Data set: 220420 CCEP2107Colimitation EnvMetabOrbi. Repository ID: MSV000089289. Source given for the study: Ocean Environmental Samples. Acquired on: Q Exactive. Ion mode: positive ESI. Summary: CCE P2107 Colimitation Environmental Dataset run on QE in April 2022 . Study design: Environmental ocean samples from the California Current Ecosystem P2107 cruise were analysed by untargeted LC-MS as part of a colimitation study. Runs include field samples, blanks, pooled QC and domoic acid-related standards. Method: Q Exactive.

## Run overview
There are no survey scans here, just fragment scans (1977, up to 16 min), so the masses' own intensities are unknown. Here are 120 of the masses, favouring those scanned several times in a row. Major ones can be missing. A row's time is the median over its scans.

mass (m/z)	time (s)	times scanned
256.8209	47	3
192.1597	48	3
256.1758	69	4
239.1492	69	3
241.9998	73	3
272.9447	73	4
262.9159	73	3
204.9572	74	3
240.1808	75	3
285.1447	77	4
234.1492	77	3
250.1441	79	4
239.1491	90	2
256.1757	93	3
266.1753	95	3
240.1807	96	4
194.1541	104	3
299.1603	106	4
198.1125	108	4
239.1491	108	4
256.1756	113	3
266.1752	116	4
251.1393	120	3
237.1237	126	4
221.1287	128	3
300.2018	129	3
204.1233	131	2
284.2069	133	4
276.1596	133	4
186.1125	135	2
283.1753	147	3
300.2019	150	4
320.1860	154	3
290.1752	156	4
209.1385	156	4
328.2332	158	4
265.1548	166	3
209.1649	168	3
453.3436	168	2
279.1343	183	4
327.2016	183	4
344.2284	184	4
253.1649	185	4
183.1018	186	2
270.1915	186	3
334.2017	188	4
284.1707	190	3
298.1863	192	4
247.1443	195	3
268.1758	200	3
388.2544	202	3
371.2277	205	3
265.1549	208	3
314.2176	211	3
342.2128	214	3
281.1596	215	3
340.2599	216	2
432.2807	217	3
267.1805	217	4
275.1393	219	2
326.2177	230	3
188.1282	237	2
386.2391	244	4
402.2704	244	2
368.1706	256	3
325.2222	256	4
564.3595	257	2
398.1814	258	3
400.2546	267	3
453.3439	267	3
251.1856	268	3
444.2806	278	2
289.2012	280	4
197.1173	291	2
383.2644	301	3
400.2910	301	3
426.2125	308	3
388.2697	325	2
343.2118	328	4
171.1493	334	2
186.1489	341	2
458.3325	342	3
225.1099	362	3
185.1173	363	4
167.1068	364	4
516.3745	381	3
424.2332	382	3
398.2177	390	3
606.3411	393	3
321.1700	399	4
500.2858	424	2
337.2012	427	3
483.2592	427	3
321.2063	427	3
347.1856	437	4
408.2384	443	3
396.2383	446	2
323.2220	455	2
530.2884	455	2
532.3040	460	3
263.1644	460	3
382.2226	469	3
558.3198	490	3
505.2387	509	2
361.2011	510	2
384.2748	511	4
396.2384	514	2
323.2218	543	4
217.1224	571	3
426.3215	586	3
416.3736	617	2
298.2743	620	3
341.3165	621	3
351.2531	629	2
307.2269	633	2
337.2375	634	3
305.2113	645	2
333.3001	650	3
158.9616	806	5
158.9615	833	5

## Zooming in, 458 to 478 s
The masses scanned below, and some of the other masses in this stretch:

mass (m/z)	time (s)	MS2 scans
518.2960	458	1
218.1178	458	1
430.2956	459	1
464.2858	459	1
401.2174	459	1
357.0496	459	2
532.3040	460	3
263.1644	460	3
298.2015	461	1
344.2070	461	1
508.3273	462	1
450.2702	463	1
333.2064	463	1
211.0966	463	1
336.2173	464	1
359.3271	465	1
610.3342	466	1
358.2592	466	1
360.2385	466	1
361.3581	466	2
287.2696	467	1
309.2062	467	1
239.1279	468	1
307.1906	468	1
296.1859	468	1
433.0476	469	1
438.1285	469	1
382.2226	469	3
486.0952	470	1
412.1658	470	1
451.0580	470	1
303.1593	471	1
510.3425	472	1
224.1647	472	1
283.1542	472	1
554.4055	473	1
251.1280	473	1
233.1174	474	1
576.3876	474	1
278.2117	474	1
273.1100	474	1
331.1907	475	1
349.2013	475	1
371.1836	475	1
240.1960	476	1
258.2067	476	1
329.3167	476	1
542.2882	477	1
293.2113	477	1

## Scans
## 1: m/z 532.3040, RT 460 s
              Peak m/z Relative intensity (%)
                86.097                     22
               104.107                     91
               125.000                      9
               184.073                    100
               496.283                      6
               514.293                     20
Likely the lipid PC 18:3 (C26H46NO8P, [M+H]+). Confidence 0.74.
Peak assignments:
86.097 C5H12N+
104.107 C5H14NO+
125.000 C2H6O4P+
184.073 C5H15NO4P+
496.283 C26H43NO6P+ (loss of 2 H2O)
514.293 C26H45NO7P+ (loss of H2O)

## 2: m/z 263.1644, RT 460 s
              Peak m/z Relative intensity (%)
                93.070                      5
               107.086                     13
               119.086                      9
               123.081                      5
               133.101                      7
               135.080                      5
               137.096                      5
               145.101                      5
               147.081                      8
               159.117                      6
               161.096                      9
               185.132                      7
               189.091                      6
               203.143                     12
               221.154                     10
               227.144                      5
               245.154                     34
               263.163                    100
The ion is C16H23O3+. Confidence 1.00.
Peak assignments:
93.070 C7H9+
107.086 C8H11+
119.086 C9H11+
123.081 C8H11O+
133.101 C10H13+
135.080 C9H11O+
137.096 C9H13O+
145.101 C11H13+
147.081 C10H11O+
159.117 C12H15+
161.096 C11H13O+
185.132 C14H17+ (loss of C2H6O3)
189.091 C12H13O2+ (loss of C4H10O)
203.143 C14H19O+ (loss of C2H4O2)
221.154 C14H21O2+ (loss of C2H2O)
227.144 C16H19O+ (loss of 2 H2O)
245.154 C16H21O2+ (loss of H2O)
263.163 C16H23O3+ precursor

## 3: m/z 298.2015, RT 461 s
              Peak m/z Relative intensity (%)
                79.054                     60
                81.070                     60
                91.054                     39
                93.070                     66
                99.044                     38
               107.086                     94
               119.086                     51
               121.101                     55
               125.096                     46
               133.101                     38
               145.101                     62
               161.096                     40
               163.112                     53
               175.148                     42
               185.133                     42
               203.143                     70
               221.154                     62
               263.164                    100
The ion is C16H28NO4+. Confidence 1.00.
Peak assignments:
79.054 C6H7+
81.070 C6H9+
91.054 C7H7+
93.070 C7H9+
99.044 C5H7O2+
107.086 C8H11+
119.086 C9H11+
121.101 C9H13+
125.096 C8H13O+
133.101 C10H13+
145.101 C11H13+
161.096 C11H13O+
163.112 C11H15O+
175.148 C13H19+
185.133 C14H17+
203.143 C14H19O+
221.154 C14H21O2+ (loss of C2H7NO2)
263.164 C16H23O3+ (loss of H2O + NH3)

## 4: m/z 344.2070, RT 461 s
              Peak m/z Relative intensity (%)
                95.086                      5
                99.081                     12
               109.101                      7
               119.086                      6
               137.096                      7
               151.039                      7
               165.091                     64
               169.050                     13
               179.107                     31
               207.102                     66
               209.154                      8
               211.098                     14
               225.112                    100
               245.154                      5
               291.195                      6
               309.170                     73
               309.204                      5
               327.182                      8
Ion C17H30NO6+, likely [M+NH4]+ of C17H26O6; structure open. Confidence 0.99.
Peak assignments:
95.086 C7H11+
99.081 C6H11O+
109.101 C8H13+
119.086 C9H11+
137.096 C9H13O+
151.039 C8H7O3+
165.091 C10H13O2+
169.050 C8H9O4+
179.107 C11H15O2+
209.154 C13H21O2+
211.098 C11H15O4+
225.112 C12H17O4+
245.154 C16H21O2+
309.170 C17H25O5+ (loss of H2O + NH3)

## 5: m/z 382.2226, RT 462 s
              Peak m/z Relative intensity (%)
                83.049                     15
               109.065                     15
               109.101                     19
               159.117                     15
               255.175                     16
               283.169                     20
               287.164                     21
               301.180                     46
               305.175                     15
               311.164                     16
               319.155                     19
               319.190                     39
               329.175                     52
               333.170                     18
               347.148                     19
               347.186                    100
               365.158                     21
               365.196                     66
Ion C20H32NO6+, likely [M+NH4]+ of C20H28O6; structure open. Confidence 0.98.
Peak assignments:
83.049 C5H7O+
109.065 C7H9O+
109.101 C8H13+
159.117 C12H15+
255.175 C18H23O+
283.169 C19H23O2+
287.164 C18H23O3+
301.180 C19H25O3+
305.175 C18H25O4+ (loss of C2H7NO2)
311.164 C20H23O3+
319.155 C18H23O5+
319.190 C19H27O4+ (loss of CH5NO2)
329.175 C20H25O4+ (loss of 2 H2O + NH3)
333.170 C19H25O5+
347.186 C20H27O5+ (loss of H2O + NH3)
365.196 C20H29O6+ (loss of NH3)

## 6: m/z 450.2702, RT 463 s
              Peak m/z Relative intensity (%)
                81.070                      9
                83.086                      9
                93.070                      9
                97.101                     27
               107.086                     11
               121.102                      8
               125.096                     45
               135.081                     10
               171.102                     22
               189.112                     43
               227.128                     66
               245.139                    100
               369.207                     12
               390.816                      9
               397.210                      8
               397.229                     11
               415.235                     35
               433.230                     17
Ion formula probably C21H40NO9+.
Peak assignments:
81.070 C6H9+
83.086 C6H11+
93.070 C7H9+
97.101 C7H13+
107.086 C8H11+
121.102 C9H13+
125.096 C8H13O+
135.081 C9H11O+
171.102 C9H15O3+
189.112 C9H17O4+
227.128 C12H19O4+
245.139 C12H21O5+

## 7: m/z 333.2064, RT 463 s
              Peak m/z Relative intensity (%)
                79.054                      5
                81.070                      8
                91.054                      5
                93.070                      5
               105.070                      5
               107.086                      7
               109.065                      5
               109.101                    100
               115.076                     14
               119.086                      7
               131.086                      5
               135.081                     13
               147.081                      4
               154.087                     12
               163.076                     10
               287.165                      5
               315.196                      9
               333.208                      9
The ion is C20H29O4+. Confidence 1.00.
Peak assignments:
79.054 C6H7+
81.070 C6H9+
91.054 C7H7+
93.070 C7H9+
105.070 C8H9+
107.086 C8H11+
109.065 C7H9O+
109.101 C8H13+
115.076 C6H11O2+
119.086 C9H11+
131.086 C10H11+
135.081 C9H11O+
147.081 C10H11O+
163.076 C10H11O2+
287.165 C18H23O3+ (loss of C2H6O)
315.196 C20H27O3+ (loss of H2O)
333.208 C20H29O4+ precursor

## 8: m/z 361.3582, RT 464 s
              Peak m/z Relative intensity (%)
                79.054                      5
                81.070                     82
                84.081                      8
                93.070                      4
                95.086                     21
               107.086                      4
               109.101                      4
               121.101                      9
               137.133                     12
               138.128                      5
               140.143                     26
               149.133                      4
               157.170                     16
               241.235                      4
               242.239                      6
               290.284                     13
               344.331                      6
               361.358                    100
Ion C24H45N2+, likely [M+H]+ of C24H44N2; structure open. Confidence 0.97.
Structure candidates for C24H44N2 [M+H]+, most likely first:
0.21 CC(C)=CCCC(C)=CCCC(C)=CCN(CC=C(C)C)CCCCN (in silico)
0.79 none of these
Peak assignments:
79.054 C6H7+
81.070 C6H9+
84.081 C5H10N+
93.070 C7H9+
95.086 C7H11+
107.086 C8H11+
109.101 C8H13+
121.101 C9H13+
137.133 C10H17+
138.128 C9H16N+
140.143 C9H18N+
149.133 C11H17+
157.170 C9H21N2+
290.284 C20H36N+ (loss of C4H9N)
344.331 C24H42N+ (loss of NH3)
361.358 C24H45N2+ precursor

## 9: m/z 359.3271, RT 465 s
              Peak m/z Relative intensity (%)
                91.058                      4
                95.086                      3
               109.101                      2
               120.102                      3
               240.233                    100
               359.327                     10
Tentatively CCCCCCCCCCCC(=O)NCCC[N+](C)(C)CC(O)CO or a related isomer (C20H43N2O3, [M]+). Confidence 0.57. Class: Fatty Acyls.
Peak assignments:
240.233 C15H30NO+
359.327 C20H43N2O3+ precursor

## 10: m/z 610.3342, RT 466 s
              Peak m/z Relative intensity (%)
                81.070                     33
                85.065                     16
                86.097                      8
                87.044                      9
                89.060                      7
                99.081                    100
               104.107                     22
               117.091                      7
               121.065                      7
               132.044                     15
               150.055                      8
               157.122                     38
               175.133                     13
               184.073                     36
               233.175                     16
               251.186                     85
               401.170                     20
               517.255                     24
Tentative formulas, best first: C30H48N3O10+, score 0.79. Under C30H48N3O10+: peaks explained: 517.255 C27H37N2O8+, 251.186 C12H27O5+, 233.175 C12H25O4+, 175.133 C9H19O3+, 157.122 C9H17O2+, 150.055 C8H8NO2+, 132.044 C8H6NO+, 121.065 C8H9O+, 117.091 C6H13O2+, 104.107 C5H14NO+, 99.081 C6H11O+, 89.060 C4H9O2+, 87.044 C4H7O2+, 86.097 C5H12N+, 85.065 C5H9O+, 81.070 C6H9+.

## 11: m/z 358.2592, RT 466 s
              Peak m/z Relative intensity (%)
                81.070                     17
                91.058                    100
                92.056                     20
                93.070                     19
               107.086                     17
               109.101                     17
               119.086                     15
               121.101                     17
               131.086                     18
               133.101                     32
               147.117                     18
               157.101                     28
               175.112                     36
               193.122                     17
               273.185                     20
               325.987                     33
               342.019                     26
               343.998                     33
Ion formula probably C19H36NO5+. This spectrum alone may not be enough to confirm it. Confidence 0.60.
Peak assignments:
81.070 C6H9+
93.070 C7H9+
107.086 C8H11+
109.101 C8H13+
119.086 C9H11+
121.101 C9H13+
131.086 C10H11+
133.101 C10H13+
147.117 C11H15+
157.101 C12H13+
175.112 C12H15O+
193.122 C12H17O2+
273.185 C18H25O2+

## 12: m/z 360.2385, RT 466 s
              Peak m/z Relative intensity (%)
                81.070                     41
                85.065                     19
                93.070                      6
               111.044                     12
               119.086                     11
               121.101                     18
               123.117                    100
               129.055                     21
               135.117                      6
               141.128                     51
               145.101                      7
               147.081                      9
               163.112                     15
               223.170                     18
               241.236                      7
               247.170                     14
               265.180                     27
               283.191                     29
Ion formula probably C18H34NO6+. Confidence 0.57.
Peak assignments:
81.070 C6H9+
85.065 C5H9O+
93.070 C7H9+
111.044 C6H7O2+
119.086 C9H11+
121.101 C9H13+
123.117 C9H15+
129.055 C6H9O3+
135.117 C10H15+
141.128 C9H17O+
145.101 C11H13+
147.081 C10H11O+
163.112 C11H15O+
223.170 C14H23O2+
247.170 C16H23O2+
265.180 C16H25O3+
283.191 C16H27O4+ (loss of C2H7NO2)

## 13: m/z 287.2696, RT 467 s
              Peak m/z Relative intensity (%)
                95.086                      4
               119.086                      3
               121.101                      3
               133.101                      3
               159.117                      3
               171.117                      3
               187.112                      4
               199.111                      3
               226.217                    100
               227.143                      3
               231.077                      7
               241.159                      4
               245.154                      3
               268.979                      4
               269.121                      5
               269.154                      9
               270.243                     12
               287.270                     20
Ion C16H35N2O2+, likely [M+H]+ of C16H34N2O2; structure open. A better scan would help confirm this. Confidence 0.93.
Structure candidates for C16H34N2O2 [M+H]+, most likely first:
0.21 N-[2-(2-hydroxyethylamino)ethyl]dodecanamide, CCCCCCCCCCCC(=O)NCCNCCO
0.79 none of these
Peak assignments:
226.217 C14H28NO+ (loss of C2H7NO)
270.243 C16H32NO2+ (loss of NH3)
287.270 C16H35N2O2+ precursor

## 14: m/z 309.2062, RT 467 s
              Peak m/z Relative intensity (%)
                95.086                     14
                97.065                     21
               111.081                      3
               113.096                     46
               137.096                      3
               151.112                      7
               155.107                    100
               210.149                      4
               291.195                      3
The ion is C18H29O4+. Confidence 0.99. Class: Organooxygen compounds.
Peak assignments:
95.086 C7H11+
97.065 C6H9O+
113.096 C7H13O+
151.112 C10H15O+
155.107 C9H15O2+

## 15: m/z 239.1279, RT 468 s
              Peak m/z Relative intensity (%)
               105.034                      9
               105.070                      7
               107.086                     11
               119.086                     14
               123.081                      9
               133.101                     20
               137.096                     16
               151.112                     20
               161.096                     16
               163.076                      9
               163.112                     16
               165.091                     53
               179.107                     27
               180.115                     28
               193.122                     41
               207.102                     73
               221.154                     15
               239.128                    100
Ion C13H19O4+, likely [M+H]+ of C13H18O4; structure open. Confidence 0.96.
Peak assignments:
105.034 C7H5O+
105.070 C8H9+
107.086 C8H11+
119.086 C9H11+
123.081 C8H11O+
133.101 C10H13+
137.096 C9H13O+
151.112 C10H15O+ (loss of C3H4O3)
161.096 C11H13O+ (loss of C2H6O3)
163.076 C10H11O2+ (loss of C3H8O2)
163.112 C11H15O+ (loss of C2H4O3)
165.091 C10H13O2+ (loss of C3H6O2)
179.107 C11H15O2+ (loss of C2H4O2)
180.115 C11H16O2+•
193.122 C12H17O2+ (loss of CH2O2)
207.102 C12H15O3+ (loss of CH4O)
239.128 C13H19O4+ precursor

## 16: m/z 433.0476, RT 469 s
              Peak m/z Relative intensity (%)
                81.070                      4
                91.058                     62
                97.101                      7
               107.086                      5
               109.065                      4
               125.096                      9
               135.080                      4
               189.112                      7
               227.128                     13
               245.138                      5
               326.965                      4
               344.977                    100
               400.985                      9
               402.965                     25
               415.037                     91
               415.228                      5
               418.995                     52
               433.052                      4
Neutral losses: H2O to 415.037. Low-mass fragments fit 125.096 C8H13O+, 97.101 C7H13+.

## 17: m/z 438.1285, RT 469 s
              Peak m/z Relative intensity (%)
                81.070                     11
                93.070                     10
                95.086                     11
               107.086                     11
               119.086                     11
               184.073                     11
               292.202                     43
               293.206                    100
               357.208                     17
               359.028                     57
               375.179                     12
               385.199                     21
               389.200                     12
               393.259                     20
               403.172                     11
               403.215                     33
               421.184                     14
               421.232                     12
Low-mass fragments fit 119.086 C9H11+, 107.086 C8H11+, 95.086 C7H11+, 93.070 C7H9+, 81.070 C6H9+.

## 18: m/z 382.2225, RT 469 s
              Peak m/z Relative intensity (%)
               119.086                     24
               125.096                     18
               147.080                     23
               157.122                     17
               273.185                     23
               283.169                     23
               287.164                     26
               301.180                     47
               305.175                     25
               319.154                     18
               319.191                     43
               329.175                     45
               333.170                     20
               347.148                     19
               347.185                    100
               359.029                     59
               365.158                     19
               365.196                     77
Ion C20H32NO6+, likely [M+NH4]+ of C20H28O6; structure open. Confidence 0.97.
Peak assignments:
119.086 C9H11+
125.096 C8H13O+
147.080 C10H11O+
157.122 C9H17O2+
273.185 C18H25O2+
283.169 C19H23O2+
287.164 C18H23O3+
301.180 C19H25O3+
305.175 C18H25O4+ (loss of C2H7NO2)
319.154 C18H23O5+
319.191 C19H27O4+ (loss of CH5NO2)
329.175 C20H25O4+ (loss of 2 H2O + NH3)
333.170 C19H25O5+
347.185 C20H27O5+ (loss of H2O + NH3)
365.196 C20H29O6+ (loss of NH3)

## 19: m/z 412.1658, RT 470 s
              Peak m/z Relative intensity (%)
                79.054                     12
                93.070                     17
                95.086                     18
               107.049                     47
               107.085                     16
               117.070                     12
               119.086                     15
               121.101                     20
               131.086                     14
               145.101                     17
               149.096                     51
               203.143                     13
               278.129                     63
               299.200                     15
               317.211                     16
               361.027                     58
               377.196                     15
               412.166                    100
[M+H]+ of C25H21N3O3; best candidate, uncertain: Coelenteramide, O=C(Cc1ccc(O)cc1)Nc1ncc(-c2ccc(O)cc2)nc1Cc1ccccc1. Confidence 0.62.
Structure candidates for C25H21N3O3 [M+H]+, most likely first:
0.62 Coelenteramide, O=C(Cc1ccc(O)cc1)Nc1ncc(-c2ccc(O)cc2)nc1Cc1ccccc1
0.38 none of these
Peak assignments:
79.054 C6H7+
93.070 C7H9+
95.086 C7H11+
107.049 C7H7O+
107.085 C8H11+
117.070 C9H9+
119.086 C9H11+
121.101 C9H13+
131.086 C10H11+
145.101 C11H13+
149.096 C10H13O+
278.129 C17H16N3O+
412.166 C25H22N3O3+ precursor

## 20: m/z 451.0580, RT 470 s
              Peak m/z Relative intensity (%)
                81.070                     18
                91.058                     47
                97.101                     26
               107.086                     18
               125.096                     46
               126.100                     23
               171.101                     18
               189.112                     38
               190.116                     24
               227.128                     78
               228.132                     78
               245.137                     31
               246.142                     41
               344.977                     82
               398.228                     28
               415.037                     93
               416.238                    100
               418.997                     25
Neutral losses: 2 H2O to 415.037. Low-mass fragments fit 125.096 C8H13O+, 107.086 C8H11+, 97.101 C7H13+, 81.070 C6H9+.

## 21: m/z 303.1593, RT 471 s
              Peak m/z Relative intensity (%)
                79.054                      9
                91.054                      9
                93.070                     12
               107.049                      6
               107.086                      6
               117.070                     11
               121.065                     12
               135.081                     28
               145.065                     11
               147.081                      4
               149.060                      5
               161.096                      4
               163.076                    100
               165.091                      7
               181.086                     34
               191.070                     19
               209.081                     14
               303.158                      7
The ion is C18H23O4+. Confidence 1.00.
Peak assignments:
79.054 C6H7+
91.054 C7H7+
93.070 C7H9+
107.049 C7H7O+
107.086 C8H11+
117.070 C9H9+
121.065 C8H9O+
135.081 C9H11O+
145.065 C10H9O+
149.060 C9H9O2+
163.076 C10H11O2+
165.091 C10H13O2+
181.086 C10H13O3+
191.070 C11H11O3+
209.081 C11H13O4+ (loss of C7H10)
303.158 C18H23O4+ precursor

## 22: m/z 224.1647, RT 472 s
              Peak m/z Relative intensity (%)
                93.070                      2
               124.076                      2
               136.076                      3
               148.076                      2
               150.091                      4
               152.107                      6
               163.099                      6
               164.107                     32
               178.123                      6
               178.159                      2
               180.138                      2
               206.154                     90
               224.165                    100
Ion C13H22NO2+, likely [M+H]+ of C13H21NO2; structure open. Confidence 0.85.
Peak assignments:
150.091 C9H12NO+ (loss of C4H10O)
152.107 C9H14NO+ (loss of C4H8O)
164.107 C10H14NO+ (loss of C3H8O)
178.123 C11H16NO+ (loss of C2H6O)
206.154 C13H20NO+ (loss of H2O)
224.165 C13H22NO2+ precursor

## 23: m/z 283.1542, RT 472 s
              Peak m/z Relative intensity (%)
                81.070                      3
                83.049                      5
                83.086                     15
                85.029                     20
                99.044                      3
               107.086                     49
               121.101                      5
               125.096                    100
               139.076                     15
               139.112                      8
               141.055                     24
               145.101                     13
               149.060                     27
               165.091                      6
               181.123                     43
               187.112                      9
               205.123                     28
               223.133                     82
Ion C15H23O5+, likely [M+H]+ of C15H22O5; structure open. Confidence 0.89.
Peak assignments:
83.049 C5H7O+
83.086 C6H11+
85.029 C4H5O2+
107.086 C8H11+
121.101 C9H13+
125.096 C8H13O+
139.076 C8H11O2+
139.112 C9H15O+
141.055 C7H9O3+
145.101 C11H13+
149.060 C9H9O2+
165.091 C10H13O2+
181.123 C11H17O2+
187.112 C13H15O+
205.123 C13H17O2+ (loss of C2H6O3)
223.133 C13H19O3+ (loss of C2H4O2)

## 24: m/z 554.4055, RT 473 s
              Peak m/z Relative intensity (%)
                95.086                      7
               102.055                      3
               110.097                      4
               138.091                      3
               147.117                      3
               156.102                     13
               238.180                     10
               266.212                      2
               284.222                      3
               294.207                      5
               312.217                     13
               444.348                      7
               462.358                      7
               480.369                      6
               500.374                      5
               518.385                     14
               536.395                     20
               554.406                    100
The ion is C31H56NO7+. Confidence 0.91.
Peak assignments:
95.086 C7H11+
102.055 C4H8NO2+
110.097 C7H12N+
138.091 C8H12NO+
147.117 C11H15+
156.102 C8H14NO2+
238.180 C14H24NO2+
266.212 C16H28NO2+
284.222 C16H30NO3+
294.207 C17H28NO3+
312.217 C17H30NO4+
444.348 C28H46NO3+
462.358 C28H48NO4+ (loss of C3H8O3)
480.369 C28H50NO5+ (loss of C3H6O2)
500.374 C31H50NO4+ (loss of 3 H2O)
518.385 C31H52NO5+ (loss of 2 H2O)
536.395 C31H54NO6+ (loss of H2O)
554.406 C31H56NO7+ precursor

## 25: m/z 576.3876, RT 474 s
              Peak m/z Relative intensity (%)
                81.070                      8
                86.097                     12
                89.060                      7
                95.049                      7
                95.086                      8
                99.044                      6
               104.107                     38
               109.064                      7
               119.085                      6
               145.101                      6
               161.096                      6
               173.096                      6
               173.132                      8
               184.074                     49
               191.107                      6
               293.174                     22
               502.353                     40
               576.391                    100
Tentative formulas, best first: C31H55NNaO7+, score 0.22. Low-mass fragments fit 173.132 C13H17+, 145.101 C11H13+, 109.064 C7H9O+, 104.107 C5H14NO+, 99.044 C5H7O2+, 95.086 C7H11+, 95.049 C6H7O+, 89.060 C4H9O2+, 86.097 C5H12N+, 81.070 C6H9+. Possible markers: 104.107 (choline).

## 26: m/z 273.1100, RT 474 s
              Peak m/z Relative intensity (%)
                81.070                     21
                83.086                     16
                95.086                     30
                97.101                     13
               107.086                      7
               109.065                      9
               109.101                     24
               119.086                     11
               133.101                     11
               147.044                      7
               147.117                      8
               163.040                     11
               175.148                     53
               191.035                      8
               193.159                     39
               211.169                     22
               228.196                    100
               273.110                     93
Ion C14H18NaO4+, likely [M+Na]+ of C14H18O4; structure open.

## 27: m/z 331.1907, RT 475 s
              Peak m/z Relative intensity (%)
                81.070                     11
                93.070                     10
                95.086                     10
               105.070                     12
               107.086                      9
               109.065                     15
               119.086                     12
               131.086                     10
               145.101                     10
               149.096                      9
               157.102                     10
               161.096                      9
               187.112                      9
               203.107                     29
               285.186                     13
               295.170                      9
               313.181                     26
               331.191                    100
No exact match. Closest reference: 7-hydroxy-1,4a-dimethyl-9-oxo-7-propan-2-yl-2,3,4,4b,5,6,10,10a-octahydrophenanthrene-1-carboxylic acid, CC(C)C1(O)C=C2C(=O)CC3C(C)(C(=O)O)CCCC3(C)C2CC1 ([M+H-H2O]+ 317.2111), shifted by +13.9793 (+O -H2). That gives C20H27O4+. Treat the relationship as a lead only.
Peak assignments:
81.070 C6H9+
93.070 C7H9+
95.086 C7H11+
105.070 C8H9+
107.086 C8H11+
109.065 C7H9O+
119.086 C9H11+
131.086 C10H11+
145.101 C11H13+
149.096 C10H13O+
157.102 C12H13+
161.096 C11H13O+
187.112 C13H15O+
203.107 C13H15O2+
285.186 C19H25O2+ (loss of CH2O2)
313.181 C20H25O3+ (loss of H2O)
331.191 C20H27O4+ precursor

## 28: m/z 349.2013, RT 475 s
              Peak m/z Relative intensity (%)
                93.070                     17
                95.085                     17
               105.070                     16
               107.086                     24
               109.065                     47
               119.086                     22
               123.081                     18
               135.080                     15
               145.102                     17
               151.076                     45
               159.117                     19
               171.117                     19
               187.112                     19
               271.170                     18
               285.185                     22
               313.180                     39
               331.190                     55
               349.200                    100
The ion is C20H29O5+. Confidence 1.00.
Peak assignments:
93.070 C7H9+
95.085 C7H11+
105.070 C8H9+
107.086 C8H11+
109.065 C7H9O+
119.086 C9H11+
123.081 C8H11O+
135.080 C9H11O+
145.102 C11H13+
151.076 C9H11O2+
159.117 C12H15+
171.117 C13H15+
187.112 C13H15O+
271.170 C18H23O2+ (loss of C2H6O3)
285.185 C19H25O2+ (loss of CH2O2 + H2O)
313.180 C20H25O3+ (loss of 2 H2O)
331.190 C20H27O4+ (loss of H2O)
349.200 C20H29O5+ precursor

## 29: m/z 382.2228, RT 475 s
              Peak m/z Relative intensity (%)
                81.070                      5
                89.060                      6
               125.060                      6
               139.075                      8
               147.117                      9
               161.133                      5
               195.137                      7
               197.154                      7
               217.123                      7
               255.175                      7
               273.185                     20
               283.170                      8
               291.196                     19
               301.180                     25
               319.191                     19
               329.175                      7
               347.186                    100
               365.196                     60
Ion C20H32NO6+, likely [M+NH4]+ of C20H28O6; structure open. Confidence 0.99.
Peak assignments:
81.070 C6H9+
89.060 C4H9O2+
125.060 C7H9O2+
139.075 C8H11O2+
147.117 C11H15+
161.133 C12H17+
195.137 C12H19O2+
197.154 C12H21O2+
217.123 C14H17O2+
255.175 C18H23O+
273.185 C18H25O2+
283.170 C19H23O2+
291.196 C18H27O3+ (loss of C2H5NO3)
301.180 C19H25O3+
319.191 C19H27O4+ (loss of CH5NO2)
329.175 C20H25O4+ (loss of 2 H2O + NH3)
347.186 C20H27O5+ (loss of H2O + NH3)
365.196 C20H29O6+ (loss of NH3)

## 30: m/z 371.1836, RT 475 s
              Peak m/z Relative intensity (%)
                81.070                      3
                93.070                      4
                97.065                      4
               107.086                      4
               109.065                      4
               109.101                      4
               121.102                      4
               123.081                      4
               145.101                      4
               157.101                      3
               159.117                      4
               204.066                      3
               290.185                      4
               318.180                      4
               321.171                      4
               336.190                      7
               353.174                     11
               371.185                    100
Ion formula probably C20H28NaO5+. Confidence 0.54.
Peak assignments:
81.070 C6H9+
93.070 C7H9+
97.065 C6H9O+
107.086 C8H11+
109.065 C7H9O+
109.101 C8H13+
121.102 C9H13+
123.081 C8H11O+
145.101 C11H13+
157.101 C12H13+
159.117 C12H15+
318.180 C17H27NaO4+•
371.185 C20H28NaO5+ precursor

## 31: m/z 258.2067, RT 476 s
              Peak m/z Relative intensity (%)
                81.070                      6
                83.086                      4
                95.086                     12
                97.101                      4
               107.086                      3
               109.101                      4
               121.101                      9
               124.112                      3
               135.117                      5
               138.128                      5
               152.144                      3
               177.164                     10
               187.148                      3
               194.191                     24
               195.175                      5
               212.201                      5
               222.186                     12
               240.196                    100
Ion C14H28NO3+, likely [M+H]+ of C14H27NO3; structure open. Confidence 1.00.
Structure candidates for C14H27NO3 [M+H]+, most likely first:
0.12 14-amino-14-oxotetradecanoic acid, NC(=O)CCCCCCCCCCCCC(=O)O (in silico)
0.06 14-amino-7-oxotetradecanoic acid, NCCCCCCCC(=O)CCCCCC(=O)O
0.82 none of these
Peak assignments:
81.070 C6H9+
83.086 C6H11+
95.086 C7H11+
97.101 C7H13+
121.101 C9H13+
135.117 C10H15+
138.128 C9H16N+
177.164 C13H21+
194.191 C13H24N+ (loss of CH2O2 + H2O)
195.175 C13H23O+ (loss of CH5NO2)
212.201 C13H26NO+ (loss of CH2O2)
222.186 C14H24NO+ (loss of 2 H2O)
240.196 C14H26NO2+ (loss of H2O)

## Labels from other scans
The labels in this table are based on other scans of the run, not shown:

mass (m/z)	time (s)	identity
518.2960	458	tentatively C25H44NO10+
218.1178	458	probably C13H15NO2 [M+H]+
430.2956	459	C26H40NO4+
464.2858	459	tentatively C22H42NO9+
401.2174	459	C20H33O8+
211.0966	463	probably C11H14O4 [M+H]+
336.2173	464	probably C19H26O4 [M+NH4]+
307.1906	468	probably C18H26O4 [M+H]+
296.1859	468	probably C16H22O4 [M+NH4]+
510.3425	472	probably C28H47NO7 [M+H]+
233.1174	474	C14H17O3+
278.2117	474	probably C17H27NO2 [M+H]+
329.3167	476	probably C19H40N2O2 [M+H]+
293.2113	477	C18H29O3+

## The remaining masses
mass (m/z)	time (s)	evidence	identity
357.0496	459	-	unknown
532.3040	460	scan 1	likely PC 18:3, C26H46NO8P [M+H]+
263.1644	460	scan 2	C16H23O3+
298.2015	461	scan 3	C16H28NO4+
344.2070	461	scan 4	probably C17H26O6 [M+NH4]+
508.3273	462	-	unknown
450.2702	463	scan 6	tentatively C21H40NO9+
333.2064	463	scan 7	C20H29O4+
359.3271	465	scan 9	tentatively CCCCCCCCCCCC(=O)NCCC[N+](C)(C)CC(O)CO or an isomer, C20H43N2O3 [M]+, usually a lab contaminant
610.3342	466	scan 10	unknown
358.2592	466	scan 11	tentatively C19H36NO5+
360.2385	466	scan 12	tentatively C18H34NO6+
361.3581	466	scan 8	probably C24H44N2 [M+H]+
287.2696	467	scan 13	probably C16H34N2O2 [M+H]+
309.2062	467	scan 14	C18H29O4+
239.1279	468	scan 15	probably C13H18O4 [M+H]+
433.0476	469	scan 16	unknown
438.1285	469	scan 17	unknown
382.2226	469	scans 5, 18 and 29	probably C20H28O6 [M+NH4]+
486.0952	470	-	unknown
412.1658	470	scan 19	tentatively Coelenteramide, C25H21N3O3 [M+H]+
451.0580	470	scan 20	unknown
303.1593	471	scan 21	C18H23O4+
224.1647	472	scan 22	probably C13H21NO2 [M+H]+
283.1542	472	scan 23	probably C15H22O5 [M+H]+
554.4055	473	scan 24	C31H56NO7+
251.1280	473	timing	probably [M+H]+ of the molecule that gives 273.1100 (C14H18O4)
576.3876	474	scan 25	unknown
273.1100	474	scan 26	probably C14H18O4 [M+Na]+
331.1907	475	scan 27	C20H27O4+
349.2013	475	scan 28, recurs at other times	C20H29O5+ (perhaps background, or a peak's tail)
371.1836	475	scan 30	tentatively C20H28NaO5+
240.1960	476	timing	probably [M+H-H2O]+ of the molecule that gives 258.2067 (C14H27NO3)
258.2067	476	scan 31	probably C14H27NO3 [M+H]+
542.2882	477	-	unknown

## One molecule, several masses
- At 474 s, 2 masses probably come from one molecule, C14H18O4: 273.1100 [M+Na]+ and 251.1280 [M+H]+.
- At 476 s, 2 masses probably come from one molecule, C14H27NO3: 258.2067 [M+H]+ and 240.1960 [M+H-H2O]+.